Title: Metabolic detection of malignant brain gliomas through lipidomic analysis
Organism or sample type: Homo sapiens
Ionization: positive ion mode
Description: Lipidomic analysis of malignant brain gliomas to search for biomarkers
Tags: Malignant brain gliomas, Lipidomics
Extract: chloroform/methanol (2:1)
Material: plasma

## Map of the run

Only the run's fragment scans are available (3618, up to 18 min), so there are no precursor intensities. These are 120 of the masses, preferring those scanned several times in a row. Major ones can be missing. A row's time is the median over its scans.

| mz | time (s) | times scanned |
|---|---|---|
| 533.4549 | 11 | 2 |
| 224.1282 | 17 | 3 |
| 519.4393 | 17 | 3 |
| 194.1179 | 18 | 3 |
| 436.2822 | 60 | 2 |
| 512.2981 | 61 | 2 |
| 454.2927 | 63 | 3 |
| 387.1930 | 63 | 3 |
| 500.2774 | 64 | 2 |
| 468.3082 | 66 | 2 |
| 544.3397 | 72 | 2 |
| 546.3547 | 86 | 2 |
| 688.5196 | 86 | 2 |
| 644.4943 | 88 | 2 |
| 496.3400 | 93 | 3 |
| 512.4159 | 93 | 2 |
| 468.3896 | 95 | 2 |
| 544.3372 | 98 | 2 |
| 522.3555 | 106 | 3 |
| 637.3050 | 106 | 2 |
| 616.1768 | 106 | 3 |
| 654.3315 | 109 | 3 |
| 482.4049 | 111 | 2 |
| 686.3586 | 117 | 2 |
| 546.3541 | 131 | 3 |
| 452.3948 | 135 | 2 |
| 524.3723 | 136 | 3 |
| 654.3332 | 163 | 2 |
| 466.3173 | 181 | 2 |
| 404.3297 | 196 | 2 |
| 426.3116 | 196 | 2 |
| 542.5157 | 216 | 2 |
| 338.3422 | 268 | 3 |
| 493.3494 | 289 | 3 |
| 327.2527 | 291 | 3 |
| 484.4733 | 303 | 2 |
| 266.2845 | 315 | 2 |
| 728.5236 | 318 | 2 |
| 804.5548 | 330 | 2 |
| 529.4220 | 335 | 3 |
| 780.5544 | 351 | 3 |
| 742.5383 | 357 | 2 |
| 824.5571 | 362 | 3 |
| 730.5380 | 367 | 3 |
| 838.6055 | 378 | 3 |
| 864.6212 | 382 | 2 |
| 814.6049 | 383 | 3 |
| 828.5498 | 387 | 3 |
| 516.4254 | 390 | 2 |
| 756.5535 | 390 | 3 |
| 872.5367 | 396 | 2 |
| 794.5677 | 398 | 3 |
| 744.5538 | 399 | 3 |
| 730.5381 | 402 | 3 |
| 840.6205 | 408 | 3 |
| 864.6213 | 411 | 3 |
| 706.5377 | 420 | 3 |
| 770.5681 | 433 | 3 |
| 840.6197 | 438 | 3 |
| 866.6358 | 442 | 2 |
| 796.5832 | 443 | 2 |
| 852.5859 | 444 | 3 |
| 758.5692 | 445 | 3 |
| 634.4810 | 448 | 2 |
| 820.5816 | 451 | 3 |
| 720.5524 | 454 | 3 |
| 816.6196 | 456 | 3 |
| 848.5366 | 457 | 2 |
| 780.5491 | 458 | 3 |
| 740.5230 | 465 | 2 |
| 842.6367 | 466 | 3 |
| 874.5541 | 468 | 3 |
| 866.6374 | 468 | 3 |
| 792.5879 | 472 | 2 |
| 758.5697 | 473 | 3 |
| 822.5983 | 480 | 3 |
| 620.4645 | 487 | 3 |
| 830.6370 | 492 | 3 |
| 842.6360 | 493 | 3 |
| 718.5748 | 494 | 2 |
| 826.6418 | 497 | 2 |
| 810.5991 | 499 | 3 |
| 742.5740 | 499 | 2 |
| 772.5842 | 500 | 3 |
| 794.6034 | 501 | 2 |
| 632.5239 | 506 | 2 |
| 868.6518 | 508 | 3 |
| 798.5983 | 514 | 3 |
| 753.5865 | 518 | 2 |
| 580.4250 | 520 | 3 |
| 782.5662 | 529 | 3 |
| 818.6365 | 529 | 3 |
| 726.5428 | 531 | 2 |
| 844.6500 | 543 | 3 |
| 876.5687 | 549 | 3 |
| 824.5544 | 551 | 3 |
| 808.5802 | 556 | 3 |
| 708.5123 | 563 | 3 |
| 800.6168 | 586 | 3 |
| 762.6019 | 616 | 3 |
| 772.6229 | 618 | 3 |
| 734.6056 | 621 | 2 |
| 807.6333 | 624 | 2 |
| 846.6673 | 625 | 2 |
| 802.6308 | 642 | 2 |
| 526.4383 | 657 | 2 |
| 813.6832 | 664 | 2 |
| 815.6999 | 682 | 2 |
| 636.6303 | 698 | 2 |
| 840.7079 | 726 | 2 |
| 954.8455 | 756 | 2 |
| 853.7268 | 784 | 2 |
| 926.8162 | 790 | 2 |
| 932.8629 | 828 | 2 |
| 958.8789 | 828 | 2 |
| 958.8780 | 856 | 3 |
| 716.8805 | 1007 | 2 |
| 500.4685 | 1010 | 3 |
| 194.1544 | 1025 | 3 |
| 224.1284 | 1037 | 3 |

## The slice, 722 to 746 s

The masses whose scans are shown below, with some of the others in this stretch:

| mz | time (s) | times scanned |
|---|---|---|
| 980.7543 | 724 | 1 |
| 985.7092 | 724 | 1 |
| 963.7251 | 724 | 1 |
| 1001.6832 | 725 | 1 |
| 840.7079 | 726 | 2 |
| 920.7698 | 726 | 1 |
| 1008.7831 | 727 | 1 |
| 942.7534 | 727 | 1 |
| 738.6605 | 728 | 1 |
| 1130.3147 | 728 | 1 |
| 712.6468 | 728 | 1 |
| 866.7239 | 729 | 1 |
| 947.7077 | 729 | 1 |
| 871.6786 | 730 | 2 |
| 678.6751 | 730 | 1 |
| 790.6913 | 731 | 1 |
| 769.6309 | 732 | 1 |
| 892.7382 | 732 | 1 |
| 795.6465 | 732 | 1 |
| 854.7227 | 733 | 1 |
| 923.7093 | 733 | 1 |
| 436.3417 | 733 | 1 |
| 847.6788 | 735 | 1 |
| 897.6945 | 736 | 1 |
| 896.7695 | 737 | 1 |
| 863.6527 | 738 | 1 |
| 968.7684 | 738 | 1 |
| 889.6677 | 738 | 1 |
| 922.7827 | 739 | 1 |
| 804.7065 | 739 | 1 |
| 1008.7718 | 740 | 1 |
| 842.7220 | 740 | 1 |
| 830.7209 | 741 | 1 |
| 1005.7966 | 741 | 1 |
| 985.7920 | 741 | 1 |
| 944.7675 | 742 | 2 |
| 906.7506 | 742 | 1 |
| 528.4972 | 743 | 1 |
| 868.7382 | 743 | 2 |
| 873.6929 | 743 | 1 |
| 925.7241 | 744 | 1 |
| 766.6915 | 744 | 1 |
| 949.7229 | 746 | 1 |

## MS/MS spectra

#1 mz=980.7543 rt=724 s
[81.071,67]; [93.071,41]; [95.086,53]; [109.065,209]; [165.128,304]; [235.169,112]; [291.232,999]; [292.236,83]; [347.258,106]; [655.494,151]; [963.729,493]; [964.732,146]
Ion C60H102NO9+, likely [M+NH4]+ of C60H98O9; structure open. Estimated probability 0.86.
Peak assignments:
- 81.071: C6H9+
- 93.071: C7H9+
- 95.086: C7H11+
- 109.065: C7H9O+
- 165.128: C11H17O+
- 235.169: C15H23O2+
- 291.232: C19H31O2+
- 347.258: C22H35O3+
- 655.494: C41H67O6+
- 963.729: C60H99O9+ (NH3 lost)
Ranked candidates for C60H98O9 [M+NH4]+:
- 15% CCCCCc1cc(C)c(CCCCCCCCC(=O)OCC(COC(=O)CCCCCCCCc2oc(CCCCC)cc2C)OC(=O)CCCCCCCCc2oc(CCCCC)cc2C)o1 (in silico)
- 85% not listed

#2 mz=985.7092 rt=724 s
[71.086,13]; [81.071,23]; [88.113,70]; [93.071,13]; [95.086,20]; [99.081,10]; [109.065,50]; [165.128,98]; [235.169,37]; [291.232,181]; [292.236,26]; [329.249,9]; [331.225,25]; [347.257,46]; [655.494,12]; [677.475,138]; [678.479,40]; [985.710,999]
Appears at about the same time as scan 1, and the two masses fit one molecule, C60H98O9, as [M+NH4]+ there and [M+Na]+ here. The ion is then C60H98NaO9+.
Peak assignments:
- 71.086: C5H11+
- 81.071: C6H9+
- 93.071: C7H9+
- 95.086: C7H11+
- 99.081: C6H11O+
- 109.065: C7H9O+
- 165.128: C11H17O+
- 291.232: C17H32NaO2+
- 329.249: C22H33O2+
- 331.225: C19H32NaO3+
- 347.257: C20H36NaO3+
- 985.710: precursor

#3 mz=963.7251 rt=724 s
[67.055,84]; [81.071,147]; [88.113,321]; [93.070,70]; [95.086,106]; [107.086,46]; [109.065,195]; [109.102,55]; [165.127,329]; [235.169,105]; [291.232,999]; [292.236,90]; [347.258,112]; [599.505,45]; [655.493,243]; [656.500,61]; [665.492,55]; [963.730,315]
Appears at about the same time as scan 1, and together they fit one molecule, C60H98O9, as [M+NH4]+ there and [M+H]+ here. The ion is then C60H99O9+.
Peak assignments:
- 67.055: C5H7+
- 81.071: C6H9+
- 93.070: C7H9+
- 95.086: C7H11+
- 107.086: C8H11+
- 109.065: C7H9O+
- 109.102: C8H13+
- 165.127: C11H17O+
- 235.169: C15H23O2+
- 291.232: C19H31O2+
- 599.505: C39H67O4+
- 655.493: C41H67O6+
- 963.730: precursor

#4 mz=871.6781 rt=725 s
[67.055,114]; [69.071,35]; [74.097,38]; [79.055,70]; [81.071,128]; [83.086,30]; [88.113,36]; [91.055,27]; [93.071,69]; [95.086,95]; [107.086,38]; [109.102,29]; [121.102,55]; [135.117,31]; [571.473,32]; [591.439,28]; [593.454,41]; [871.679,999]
Ion formula probably C55H92NaO6+.
Peak assignments:
- 67.055: C5H7+
- 69.071: C5H9+
- 79.055: C6H7+
- 81.071: C6H9+
- 83.086: C6H11+
- 91.055: C7H7+
- 93.071: C7H9+
- 95.086: C7H11+
- 107.086: C8H11+
- 109.102: C8H13+
- 121.102: C9H13+
- 135.117: C10H15+
- 591.439: C37H60NaO4+
- 871.679: precursor

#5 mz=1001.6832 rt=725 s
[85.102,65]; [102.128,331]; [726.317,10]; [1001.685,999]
Elutes with scan 1, and together they fit one molecule, C60H98O9, as [M+NH4]+ there and [M+K]+ here. So this ion is probably C60H98KO9+.

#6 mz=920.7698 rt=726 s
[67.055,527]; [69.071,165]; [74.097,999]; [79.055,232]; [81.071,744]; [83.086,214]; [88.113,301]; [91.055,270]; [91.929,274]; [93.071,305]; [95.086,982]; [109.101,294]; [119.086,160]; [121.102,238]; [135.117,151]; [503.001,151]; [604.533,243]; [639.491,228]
Ion formula probably C59H102NO6+. Estimated probability 0.69.
Peak assignments:
- 67.055: C5H7+
- 69.071: C5H9+
- 79.055: C6H7+
- 81.071: C6H9+
- 83.086: C6H11+
- 91.055: C7H7+
- 93.071: C7H9+
- 95.086: C7H11+
- 109.101: C8H13+
- 119.086: C9H11+
- 121.102: C9H13+
- 135.117: C10H15+
- 604.533: C38H70NO4+
- 639.491: C40H65NO5+•

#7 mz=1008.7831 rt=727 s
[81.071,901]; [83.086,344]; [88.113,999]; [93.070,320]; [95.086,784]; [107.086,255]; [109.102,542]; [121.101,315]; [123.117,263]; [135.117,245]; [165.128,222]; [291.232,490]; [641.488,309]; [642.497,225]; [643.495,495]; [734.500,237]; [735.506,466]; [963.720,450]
Fragments with one fitting formula: 165.128 C11H17O+, 135.117 C10H15+, 123.117 C9H15+, 121.101 C9H13+, 109.102 C8H13+, 107.086 C8H11+, 95.086 C7H11+, 93.070 C7H9+, 88.113 C5H14N+, 83.086 C6H11+, 81.071 C6H9+. No formula scored well. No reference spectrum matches.

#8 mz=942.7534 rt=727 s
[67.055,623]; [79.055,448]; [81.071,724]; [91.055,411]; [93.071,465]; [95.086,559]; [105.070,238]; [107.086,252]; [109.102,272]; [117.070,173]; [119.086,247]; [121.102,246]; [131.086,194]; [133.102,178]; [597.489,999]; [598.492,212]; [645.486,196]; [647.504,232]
Lipid: TG 58:11 (C61H96O6, [M+NH4]+). Only the total of carbons and double bonds is known.
Peak assignments:
- 67.055: C5H7+
- 79.055: C6H7+
- 81.071: C6H9+
- 91.055: C7H7+
- 93.071: C7H9+
- 95.086: C7H11+
- 105.070: C8H9+
- 107.086: C8H11+
- 109.102: C8H13+
- 117.070: C9H9+
- 119.086: C9H11+
- 121.102: C9H13+
- 131.086: C10H11+
- 133.102: C10H13+
- 597.489: C39H65O4+
- 647.504: C43H67O4+

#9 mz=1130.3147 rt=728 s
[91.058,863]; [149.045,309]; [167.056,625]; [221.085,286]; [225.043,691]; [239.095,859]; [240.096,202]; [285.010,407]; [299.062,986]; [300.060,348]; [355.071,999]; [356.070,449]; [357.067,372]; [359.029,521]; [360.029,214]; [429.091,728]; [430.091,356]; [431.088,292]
Likely siloxane background ion. Estimated probability 0.95.

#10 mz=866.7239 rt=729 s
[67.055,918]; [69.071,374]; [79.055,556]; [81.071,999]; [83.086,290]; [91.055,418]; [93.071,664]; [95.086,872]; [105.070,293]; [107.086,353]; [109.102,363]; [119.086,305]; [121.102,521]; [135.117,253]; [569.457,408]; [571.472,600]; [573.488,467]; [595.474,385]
triacylglycerol; TG 52:7; C55H92O6; [M+NH4]+. Sum composition; the individual chains are not resolved.
Peak assignments:
- 67.055: C5H7+
- 69.071: C5H9+
- 79.055: C6H7+
- 81.071: C6H9+
- 83.086: C6H11+
- 91.055: C7H7+
- 93.071: C7H9+
- 95.086: C7H11+
- 105.070: C8H9+
- 107.086: C8H11+
- 109.102: C8H13+
- 119.086: C9H11+
- 121.102: C9H13+
- 135.117: C10H15+
- 569.457: C37H61O4+
- 573.488: C37H65O4+
- 595.474: C39H63O4+

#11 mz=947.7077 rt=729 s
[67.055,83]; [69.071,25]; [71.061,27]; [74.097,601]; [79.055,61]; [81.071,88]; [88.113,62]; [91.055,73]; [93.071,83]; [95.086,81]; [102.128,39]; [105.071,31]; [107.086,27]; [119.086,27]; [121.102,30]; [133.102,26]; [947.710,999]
Comes out with scan 8, and the two masses fit one molecule, C61H96O6, as [M+NH4]+ there and [M+Na]+ here. That would make the ion C61H96NaO6+.

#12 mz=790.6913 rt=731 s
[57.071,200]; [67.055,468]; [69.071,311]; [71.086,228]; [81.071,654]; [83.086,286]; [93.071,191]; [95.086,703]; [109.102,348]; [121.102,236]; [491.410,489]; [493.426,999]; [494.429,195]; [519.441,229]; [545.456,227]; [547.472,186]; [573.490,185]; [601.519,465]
Lipid: TG 46:3 (C49H88O6, [M+NH4]+).
Peak assignments:
- 57.071: C4H9+
- 67.055: C5H7+
- 69.071: C5H9+
- 71.086: C5H11+
- 81.071: C6H9+
- 83.086: C6H11+
- 93.071: C7H9+
- 95.086: C7H11+
- 109.102: C8H13+
- 121.102: C9H13+
- 491.410: C31H55O4+
- 493.426: C31H57O4+
- 519.441: C33H59O4+
- 547.472: C35H63O4+
- 573.490: C37H65O4+
- 601.519: C39H69O4+

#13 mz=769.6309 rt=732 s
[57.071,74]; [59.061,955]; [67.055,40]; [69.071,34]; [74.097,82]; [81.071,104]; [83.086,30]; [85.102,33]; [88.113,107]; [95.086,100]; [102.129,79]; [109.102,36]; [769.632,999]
Ion formula probably C47H86NaO6+. This scan alone may not settle the call.

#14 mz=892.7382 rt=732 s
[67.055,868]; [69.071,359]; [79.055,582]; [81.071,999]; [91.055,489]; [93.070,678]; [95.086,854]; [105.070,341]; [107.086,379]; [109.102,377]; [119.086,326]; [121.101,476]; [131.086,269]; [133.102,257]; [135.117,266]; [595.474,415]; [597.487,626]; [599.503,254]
triacylglycerol; TG 54:8; C57H94O6; [M+NH4]+.
Peak assignments:
- 67.055: C5H7+
- 69.071: C5H9+
- 79.055: C6H7+
- 81.071: C6H9+
- 91.055: C7H7+
- 93.070: C7H9+
- 95.086: C7H11+
- 105.070: C8H9+
- 107.086: C8H11+
- 109.102: C8H13+
- 119.086: C9H11+
- 121.101: C9H13+
- 131.086: C10H11+
- 133.102: C10H13+
- 135.117: C10H15+
- 595.474: C39H63O4+

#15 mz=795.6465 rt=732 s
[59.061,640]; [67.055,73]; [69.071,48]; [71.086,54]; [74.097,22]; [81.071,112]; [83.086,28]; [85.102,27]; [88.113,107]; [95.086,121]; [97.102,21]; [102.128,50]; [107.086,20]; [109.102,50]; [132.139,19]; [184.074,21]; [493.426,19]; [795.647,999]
Elutes with scan 12, and together they fit one molecule, C49H88O6, as [M+NH4]+ there and [M+Na]+ here. That would make the ion C49H88NaO6+.

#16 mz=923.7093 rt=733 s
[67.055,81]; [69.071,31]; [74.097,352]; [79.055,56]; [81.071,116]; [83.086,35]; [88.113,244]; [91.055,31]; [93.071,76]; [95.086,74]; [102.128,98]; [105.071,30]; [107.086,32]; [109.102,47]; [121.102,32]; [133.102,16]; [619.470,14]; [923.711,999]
Ion formula probably C59H96NaO6+.

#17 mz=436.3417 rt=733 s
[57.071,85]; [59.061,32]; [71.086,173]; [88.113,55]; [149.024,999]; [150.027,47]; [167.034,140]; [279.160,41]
Ion C26H46NO4+, likely [M+NH4]+ of C26H42O4; structure open. Estimated probability 0.92. Likely class: Benzene and substituted derivatives.
Peak assignments:
- 57.071: C4H9+
- 71.086: C5H11+
- 149.024: C8H5O3+
- 167.034: C8H7O4+
- 279.160: C16H23O4+
Ranked candidates for C26H42O4 [M+NH4]+:
- 11% Dinonyl phthalate, CCCCCCCCCOC(=O)c1ccccc1C(=O)OCCCCCCCCC
- 5% Octyl decyl phthalate, CCCCCCCCCCOC(=O)c1ccccc1C(=O)OCCCCCCCC
- 4% 1-O-heptyl 2-O-undecyl benzene-1,2-dicarboxylate, CCCCCCCCCCCOC(=O)c1ccccc1C(=O)OCCCCCCC
- 3% bis(2-ethylheptyl) benzene-1,2-dicarboxylate, CCCCCC(CC)COC(=O)c1ccccc1C(=O)OCC(CC)CCCCC
- 77% not listed

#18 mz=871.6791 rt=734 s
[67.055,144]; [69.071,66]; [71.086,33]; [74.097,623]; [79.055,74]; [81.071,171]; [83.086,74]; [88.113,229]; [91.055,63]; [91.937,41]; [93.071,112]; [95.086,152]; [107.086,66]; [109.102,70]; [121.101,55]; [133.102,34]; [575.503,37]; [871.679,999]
Elutes with scan 10, and the two masses fit one molecule, C55H92O6, as [M+NH4]+ there and [M+Na]+ here. The ion is then C55H92NaO6+.
Peak assignments:
- 67.055: C5H7+
- 69.071: C5H9+
- 71.086: C5H11+
- 79.055: C6H7+
- 81.071: C6H9+
- 83.086: C6H11+
- 91.055: C7H7+
- 93.071: C7H9+
- 95.086: C7H11+
- 107.086: C8H11+
- 109.102: C8H13+
- 121.101: C9H13+
- 133.102: C10H13+
- 575.503: C35H68NaO4+
- 871.679: precursor

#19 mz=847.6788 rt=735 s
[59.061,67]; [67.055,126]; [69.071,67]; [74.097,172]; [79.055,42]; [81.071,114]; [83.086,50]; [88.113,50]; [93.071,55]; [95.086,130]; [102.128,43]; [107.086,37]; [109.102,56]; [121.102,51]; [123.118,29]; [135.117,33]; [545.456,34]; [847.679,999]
Ion formula probably C53H92NaO6+. Estimated probability 0.80.
Peak assignments:
- 67.055: C5H7+
- 69.071: C5H9+
- 79.055: C6H7+
- 81.071: C6H9+
- 83.086: C6H11+
- 93.071: C7H9+
- 95.086: C7H11+
- 107.086: C8H11+
- 109.102: C8H13+
- 121.102: C9H13+
- 123.118: C9H15+
- 135.117: C10H15+
- 545.456: C33H62NaO4+
- 847.679: precursor

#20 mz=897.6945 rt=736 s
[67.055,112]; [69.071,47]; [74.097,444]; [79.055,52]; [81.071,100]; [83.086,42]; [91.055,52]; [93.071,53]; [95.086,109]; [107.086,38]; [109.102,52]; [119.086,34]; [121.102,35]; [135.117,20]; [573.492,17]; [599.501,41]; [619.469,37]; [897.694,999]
Comes out with scan 14, and the two masses fit one molecule, C57H94O6, as [M+NH4]+ there and [M+Na]+ here. That would make the ion C57H94NaO6+.
Peak assignments:
- 67.055: C5H7+
- 69.071: C5H9+
- 79.055: C6H7+
- 81.071: C6H9+
- 83.086: C6H11+
- 91.055: C7H7+
- 93.071: C7H9+
- 95.086: C7H11+
- 107.086: C8H11+
- 109.102: C8H13+
- 119.086: C9H11+
- 121.102: C9H13+
- 135.117: C10H15+
- 897.694: precursor

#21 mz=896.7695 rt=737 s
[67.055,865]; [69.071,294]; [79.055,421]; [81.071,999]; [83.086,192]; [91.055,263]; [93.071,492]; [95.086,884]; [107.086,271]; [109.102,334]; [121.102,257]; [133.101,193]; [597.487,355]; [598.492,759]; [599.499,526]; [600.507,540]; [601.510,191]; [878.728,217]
Ion formula probably C57H102NO6+.
Peak assignments:
- 67.055: C5H7+
- 69.071: C5H9+
- 79.055: C6H7+
- 81.071: C6H9+
- 83.086: C6H11+
- 91.055: C7H7+
- 93.071: C7H9+
- 95.086: C7H11+
- 107.086: C8H11+
- 109.102: C8H13+
- 121.102: C9H13+
- 133.101: C10H13+

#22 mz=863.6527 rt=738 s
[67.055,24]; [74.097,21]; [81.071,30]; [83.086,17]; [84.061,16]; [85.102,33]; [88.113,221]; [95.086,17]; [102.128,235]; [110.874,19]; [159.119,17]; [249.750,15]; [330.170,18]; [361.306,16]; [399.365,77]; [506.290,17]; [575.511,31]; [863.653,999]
Fragments with one fitting formula: 102.128 C6H16N+, 95.086 C7H11+, 88.113 C5H14N+, 85.102 C6H13+, 83.086 C6H11+, 81.071 C6H9+, 74.097 C4H12N+, 67.055 C5H7+. No formula scored well. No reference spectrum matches.

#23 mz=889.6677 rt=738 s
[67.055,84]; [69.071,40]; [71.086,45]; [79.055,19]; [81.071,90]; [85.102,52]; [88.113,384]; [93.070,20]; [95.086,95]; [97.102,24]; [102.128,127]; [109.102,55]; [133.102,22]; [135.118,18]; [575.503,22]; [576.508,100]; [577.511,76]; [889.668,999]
Ion formula C55H94KO6+; adduct and structure open. Another ion of the same compound would help confirm this.

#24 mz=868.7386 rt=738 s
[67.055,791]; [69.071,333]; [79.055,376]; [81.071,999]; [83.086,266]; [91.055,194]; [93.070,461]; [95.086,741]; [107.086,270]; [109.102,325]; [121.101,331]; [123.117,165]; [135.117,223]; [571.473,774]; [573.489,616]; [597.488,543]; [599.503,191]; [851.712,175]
triacylglycerol; TG 52:6; C55H94O6; [M+NH4]+. Sum composition; the individual chains are not resolved.
Peak assignments:
- 67.055: C5H7+
- 69.071: C5H9+
- 79.055: C6H7+
- 81.071: C6H9+
- 83.086: C6H11+
- 91.055: C7H7+
- 93.070: C7H9+
- 95.086: C7H11+
- 107.086: C8H11+
- 109.102: C8H13+
- 121.101: C9H13+
- 123.117: C9H15+
- 135.117: C10H15+
- 571.473: C37H63O4+
- 573.489: C37H65O4+
- 597.488: C39H65O4+

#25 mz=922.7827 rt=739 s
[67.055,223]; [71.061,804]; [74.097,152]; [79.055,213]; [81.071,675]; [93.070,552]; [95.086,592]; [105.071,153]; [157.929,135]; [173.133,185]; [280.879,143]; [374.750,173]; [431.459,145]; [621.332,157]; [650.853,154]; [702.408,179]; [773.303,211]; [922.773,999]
Fragments with one fitting formula: 173.133 C13H17+, 105.071 C8H9+, 95.086 C7H11+, 93.070 C7H9+, 81.071 C6H9+, 79.055 C6H7+, 74.097 C4H12N+, 71.061 C3H7N2+, 67.055 C5H7+. No formula scored well. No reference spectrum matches.

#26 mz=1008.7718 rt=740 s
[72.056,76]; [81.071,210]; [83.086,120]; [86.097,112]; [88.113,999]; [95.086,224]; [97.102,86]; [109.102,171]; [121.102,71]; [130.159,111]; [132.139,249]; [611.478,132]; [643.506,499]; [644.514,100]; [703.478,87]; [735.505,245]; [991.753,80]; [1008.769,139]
Fragments with one fitting formula: 132.139 C7H18NO+, 130.159 C8H20N+, 121.102 C9H13+, 109.102 C8H13+, 97.102 C7H13+, 95.086 C7H11+, 88.113 C5H14N+, 86.097 C5H12N+, 83.086 C6H11+, 81.071 C6H9+. No formula scored well. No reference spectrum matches.

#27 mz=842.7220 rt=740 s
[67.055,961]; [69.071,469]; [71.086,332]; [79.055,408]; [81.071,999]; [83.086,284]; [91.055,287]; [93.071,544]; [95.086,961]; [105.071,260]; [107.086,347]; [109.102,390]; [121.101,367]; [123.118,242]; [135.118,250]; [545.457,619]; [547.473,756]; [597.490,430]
[M+NH4]+ of TG 50:5, C53H92O6 (rule-based lipid annotation).
Peak assignments:
- 67.055: C5H7+
- 69.071: C5H9+
- 71.086: C5H11+
- 79.055: C6H7+
- 81.071: C6H9+
- 83.086: C6H11+
- 91.055: C7H7+
- 93.071: C7H9+
- 95.086: C7H11+
- 105.071: C8H9+
- 107.086: C8H11+
- 109.102: C8H13+
- 121.101: C9H13+
- 123.118: C9H15+
- 135.118: C10H15+
- 545.457: C35H61O4+
- 547.473: C35H63O4+
- 597.490: C39H65O4+

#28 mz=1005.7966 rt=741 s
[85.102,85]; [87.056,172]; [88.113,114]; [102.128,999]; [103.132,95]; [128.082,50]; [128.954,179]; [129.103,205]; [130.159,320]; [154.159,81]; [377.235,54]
Fragments with one fitting formula: 154.159 C10H20N+, 130.159 C8H20N+, 129.103 C6H13N2O+, 102.128 C6H16N+, 88.113 C5H14N+, 87.056 C3H7N2O+, 85.102 C6H13+. No formula scored well. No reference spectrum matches.

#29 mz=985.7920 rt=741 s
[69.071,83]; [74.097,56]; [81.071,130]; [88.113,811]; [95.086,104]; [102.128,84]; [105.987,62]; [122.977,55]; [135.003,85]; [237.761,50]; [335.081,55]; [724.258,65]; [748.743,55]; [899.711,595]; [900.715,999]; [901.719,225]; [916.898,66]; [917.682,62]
Ion formula probably C63H105N2O6+. Another ion of the same compound would help confirm this.

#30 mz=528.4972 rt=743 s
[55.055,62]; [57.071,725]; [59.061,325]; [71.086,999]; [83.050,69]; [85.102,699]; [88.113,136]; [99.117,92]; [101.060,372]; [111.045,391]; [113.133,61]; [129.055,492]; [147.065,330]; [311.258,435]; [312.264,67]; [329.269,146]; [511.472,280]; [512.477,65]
Ion C32H66NO4+, likely [M+NH4]+ of C32H62O4; structure open. Estimated probability 0.89. Likely class: Fatty Acyls.
Peak assignments:
- 55.055: C4H7+
- 57.071: C4H9+
- 71.086: C5H11+
- 83.050: C5H7O+
- 85.102: C6H13+
- 99.117: C7H15+
- 101.060: C5H9O2+
- 111.045: C6H7O2+
- 113.133: C8H17+
- 129.055: C6H9O3+
- 147.065: C6H11O4+
- 329.269: C19H37O4+
- 511.472: C32H63O4+ (NH3 lost)
Ranked candidates for C32H62O4 [M+NH4]+:
- 16% bis(11-methyldodecyl) hexanedioate, CC(C)CCCCCCCCCCOC(=O)CCCCC(=O)OCCCCCCCCCCC(C)C
- 12% ditridecyl hexanedioate, CCCCCCCCCCCCCOC(=O)CCCCC(=O)OCCCCCCCCCCCCC
- 72% not listed

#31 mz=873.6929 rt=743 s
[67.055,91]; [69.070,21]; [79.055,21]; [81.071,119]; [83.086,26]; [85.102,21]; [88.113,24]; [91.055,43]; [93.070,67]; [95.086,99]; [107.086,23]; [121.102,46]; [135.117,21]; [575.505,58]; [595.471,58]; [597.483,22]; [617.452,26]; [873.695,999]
Elutes with scan 24, and the two masses fit one molecule, C55H94O6, as [M+NH4]+ there and [M+Na]+ here. That would make the ion C55H94NaO6+.
Peak assignments:
- 67.055: C5H7+
- 69.070: C5H9+
- 79.055: C6H7+
- 81.071: C6H9+
- 83.086: C6H11+
- 85.102: C6H13+
- 91.055: C7H7+
- 93.070: C7H9+
- 95.086: C7H11+
- 107.086: C8H11+
- 121.102: C9H13+
- 135.117: C10H15+
- 595.471: C37H64NaO4+
- 873.695: precursor

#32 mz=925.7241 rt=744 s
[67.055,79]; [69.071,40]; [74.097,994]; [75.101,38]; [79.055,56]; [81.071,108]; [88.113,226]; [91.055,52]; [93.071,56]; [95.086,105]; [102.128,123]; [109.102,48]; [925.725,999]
Ion formula probably C59H98NaO6+.

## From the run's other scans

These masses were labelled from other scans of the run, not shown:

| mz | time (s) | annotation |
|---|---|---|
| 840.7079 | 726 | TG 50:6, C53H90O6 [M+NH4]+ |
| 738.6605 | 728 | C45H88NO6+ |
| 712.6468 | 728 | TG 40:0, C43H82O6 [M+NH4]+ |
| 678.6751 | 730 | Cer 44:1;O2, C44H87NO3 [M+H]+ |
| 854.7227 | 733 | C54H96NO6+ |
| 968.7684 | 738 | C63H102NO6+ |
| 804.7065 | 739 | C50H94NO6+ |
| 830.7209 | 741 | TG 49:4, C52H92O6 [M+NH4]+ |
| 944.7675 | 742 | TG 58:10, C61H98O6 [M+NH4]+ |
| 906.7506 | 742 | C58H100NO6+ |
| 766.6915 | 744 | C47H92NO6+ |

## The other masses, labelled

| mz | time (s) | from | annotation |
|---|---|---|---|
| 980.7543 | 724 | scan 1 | probably C60H98O9 [M+NH4]+ |
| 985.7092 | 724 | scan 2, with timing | probably [M+Na]+ of the molecule that gives 980.7543 (C60H98O9) |
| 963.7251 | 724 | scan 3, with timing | probably [M+H]+ of the molecule that gives 980.7543 (C60H98O9) |
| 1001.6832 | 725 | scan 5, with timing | probably [M+K]+ of the molecule that gives 980.7543 (C60H98O9) |
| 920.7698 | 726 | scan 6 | tentatively C59H102NO6+ |
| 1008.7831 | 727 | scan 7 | unknown |
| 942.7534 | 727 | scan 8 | TG 58:11, C61H96O6 [M+NH4]+ |
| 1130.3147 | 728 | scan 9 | probably a siloxane background ion |
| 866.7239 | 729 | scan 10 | TG 52:7, C55H92O6 [M+NH4]+ |
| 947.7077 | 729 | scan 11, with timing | probably [M+Na]+ of the molecule that gives 942.7534 (TG 58:11) |
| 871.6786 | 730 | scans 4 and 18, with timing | probably [M+Na]+ of the molecule that gives 866.7239 (TG 52:7) |
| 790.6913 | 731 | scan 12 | TG 46:3, C49H88O6 [M+NH4]+ |
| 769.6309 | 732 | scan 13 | tentatively C47H86NaO6+ |
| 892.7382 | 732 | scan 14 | TG 54:8, C57H94O6 [M+NH4]+ |
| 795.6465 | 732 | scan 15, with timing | probably [M+Na]+ of the molecule that gives 790.6913 (TG 46:3) |
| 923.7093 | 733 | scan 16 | tentatively C59H96NaO6+ |
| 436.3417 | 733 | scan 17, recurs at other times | probably C26H42O4 [M+NH4]+ (perhaps background, or a peak's tail) |
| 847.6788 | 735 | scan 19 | tentatively C53H92NaO6+ |
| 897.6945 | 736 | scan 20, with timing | probably [M+Na]+ of the molecule that gives 892.7382 (TG 54:8) |
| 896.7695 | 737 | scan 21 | tentatively C57H102NO6+ |
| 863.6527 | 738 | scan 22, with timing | probably [M+K]+ of the molecule that gives 842.7220 (TG 50:5) |
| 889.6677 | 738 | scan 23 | probably C55H94KO6+ |
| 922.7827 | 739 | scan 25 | unknown |
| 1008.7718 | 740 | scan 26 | unknown |
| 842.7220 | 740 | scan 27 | TG 50:5, C53H92O6 [M+NH4]+ |
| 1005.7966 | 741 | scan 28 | unknown |
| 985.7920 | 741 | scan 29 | tentatively C63H105N2O6+ |
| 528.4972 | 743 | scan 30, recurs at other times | probably C32H62O4 [M+NH4]+ (perhaps background, or a peak's tail) |
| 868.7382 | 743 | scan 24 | TG 52:6, C55H94O6 [M+NH4]+ |
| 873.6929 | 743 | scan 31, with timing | probably [M+Na]+ of the molecule that gives 868.7382 (TG 52:6) |
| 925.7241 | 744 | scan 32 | tentatively C59H98NaO6+ |
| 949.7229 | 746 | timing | probably [M+Na]+ of the molecule that gives 944.7675 (TG 58:10) |

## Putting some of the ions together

- At 724 s, 4 masses probably come from one molecule, C60H98O9: 980.7543 [M+NH4]+, 963.7251 [M+H]+, 985.7092 [M+Na]+ and 1001.6832 [M+K]+.
- At 727 s, 2 masses probably come from one molecule, TG 58:11 (C61H96O6): 942.7534 [M+NH4]+ and 947.7077 [M+Na]+.
- At 729 s, 2 masses probably come from one molecule, TG 52:7 (C55H92O6): 866.7239 [M+NH4]+ and 871.6786 [M+Na]+.
- At 731 s, 2 masses probably come from one molecule, TG 46:3 (C49H88O6): 790.6913 [M+NH4]+ and 795.6465 [M+Na]+.
- At 732 s, 2 masses probably come from one molecule, TG 54:8 (C57H94O6): 892.7382 [M+NH4]+ and 897.6945 [M+Na]+.
- At 740 s, 2 masses probably come from one molecule, TG 50:5 (C53H92O6): 842.7220 [M+NH4]+ and 863.6527 [M+K]+.
- At 742 s, 2 masses probably come from one molecule, TG 58:10 (C61H98O6): 944.7675 [M+NH4]+ and 949.7229 [M+Na]+.
- At 743 s, 2 masses probably come from one molecule, TG 52:6 (C55H94O6): 868.7382 [M+NH4]+ and 873.6929 [M+Na]+.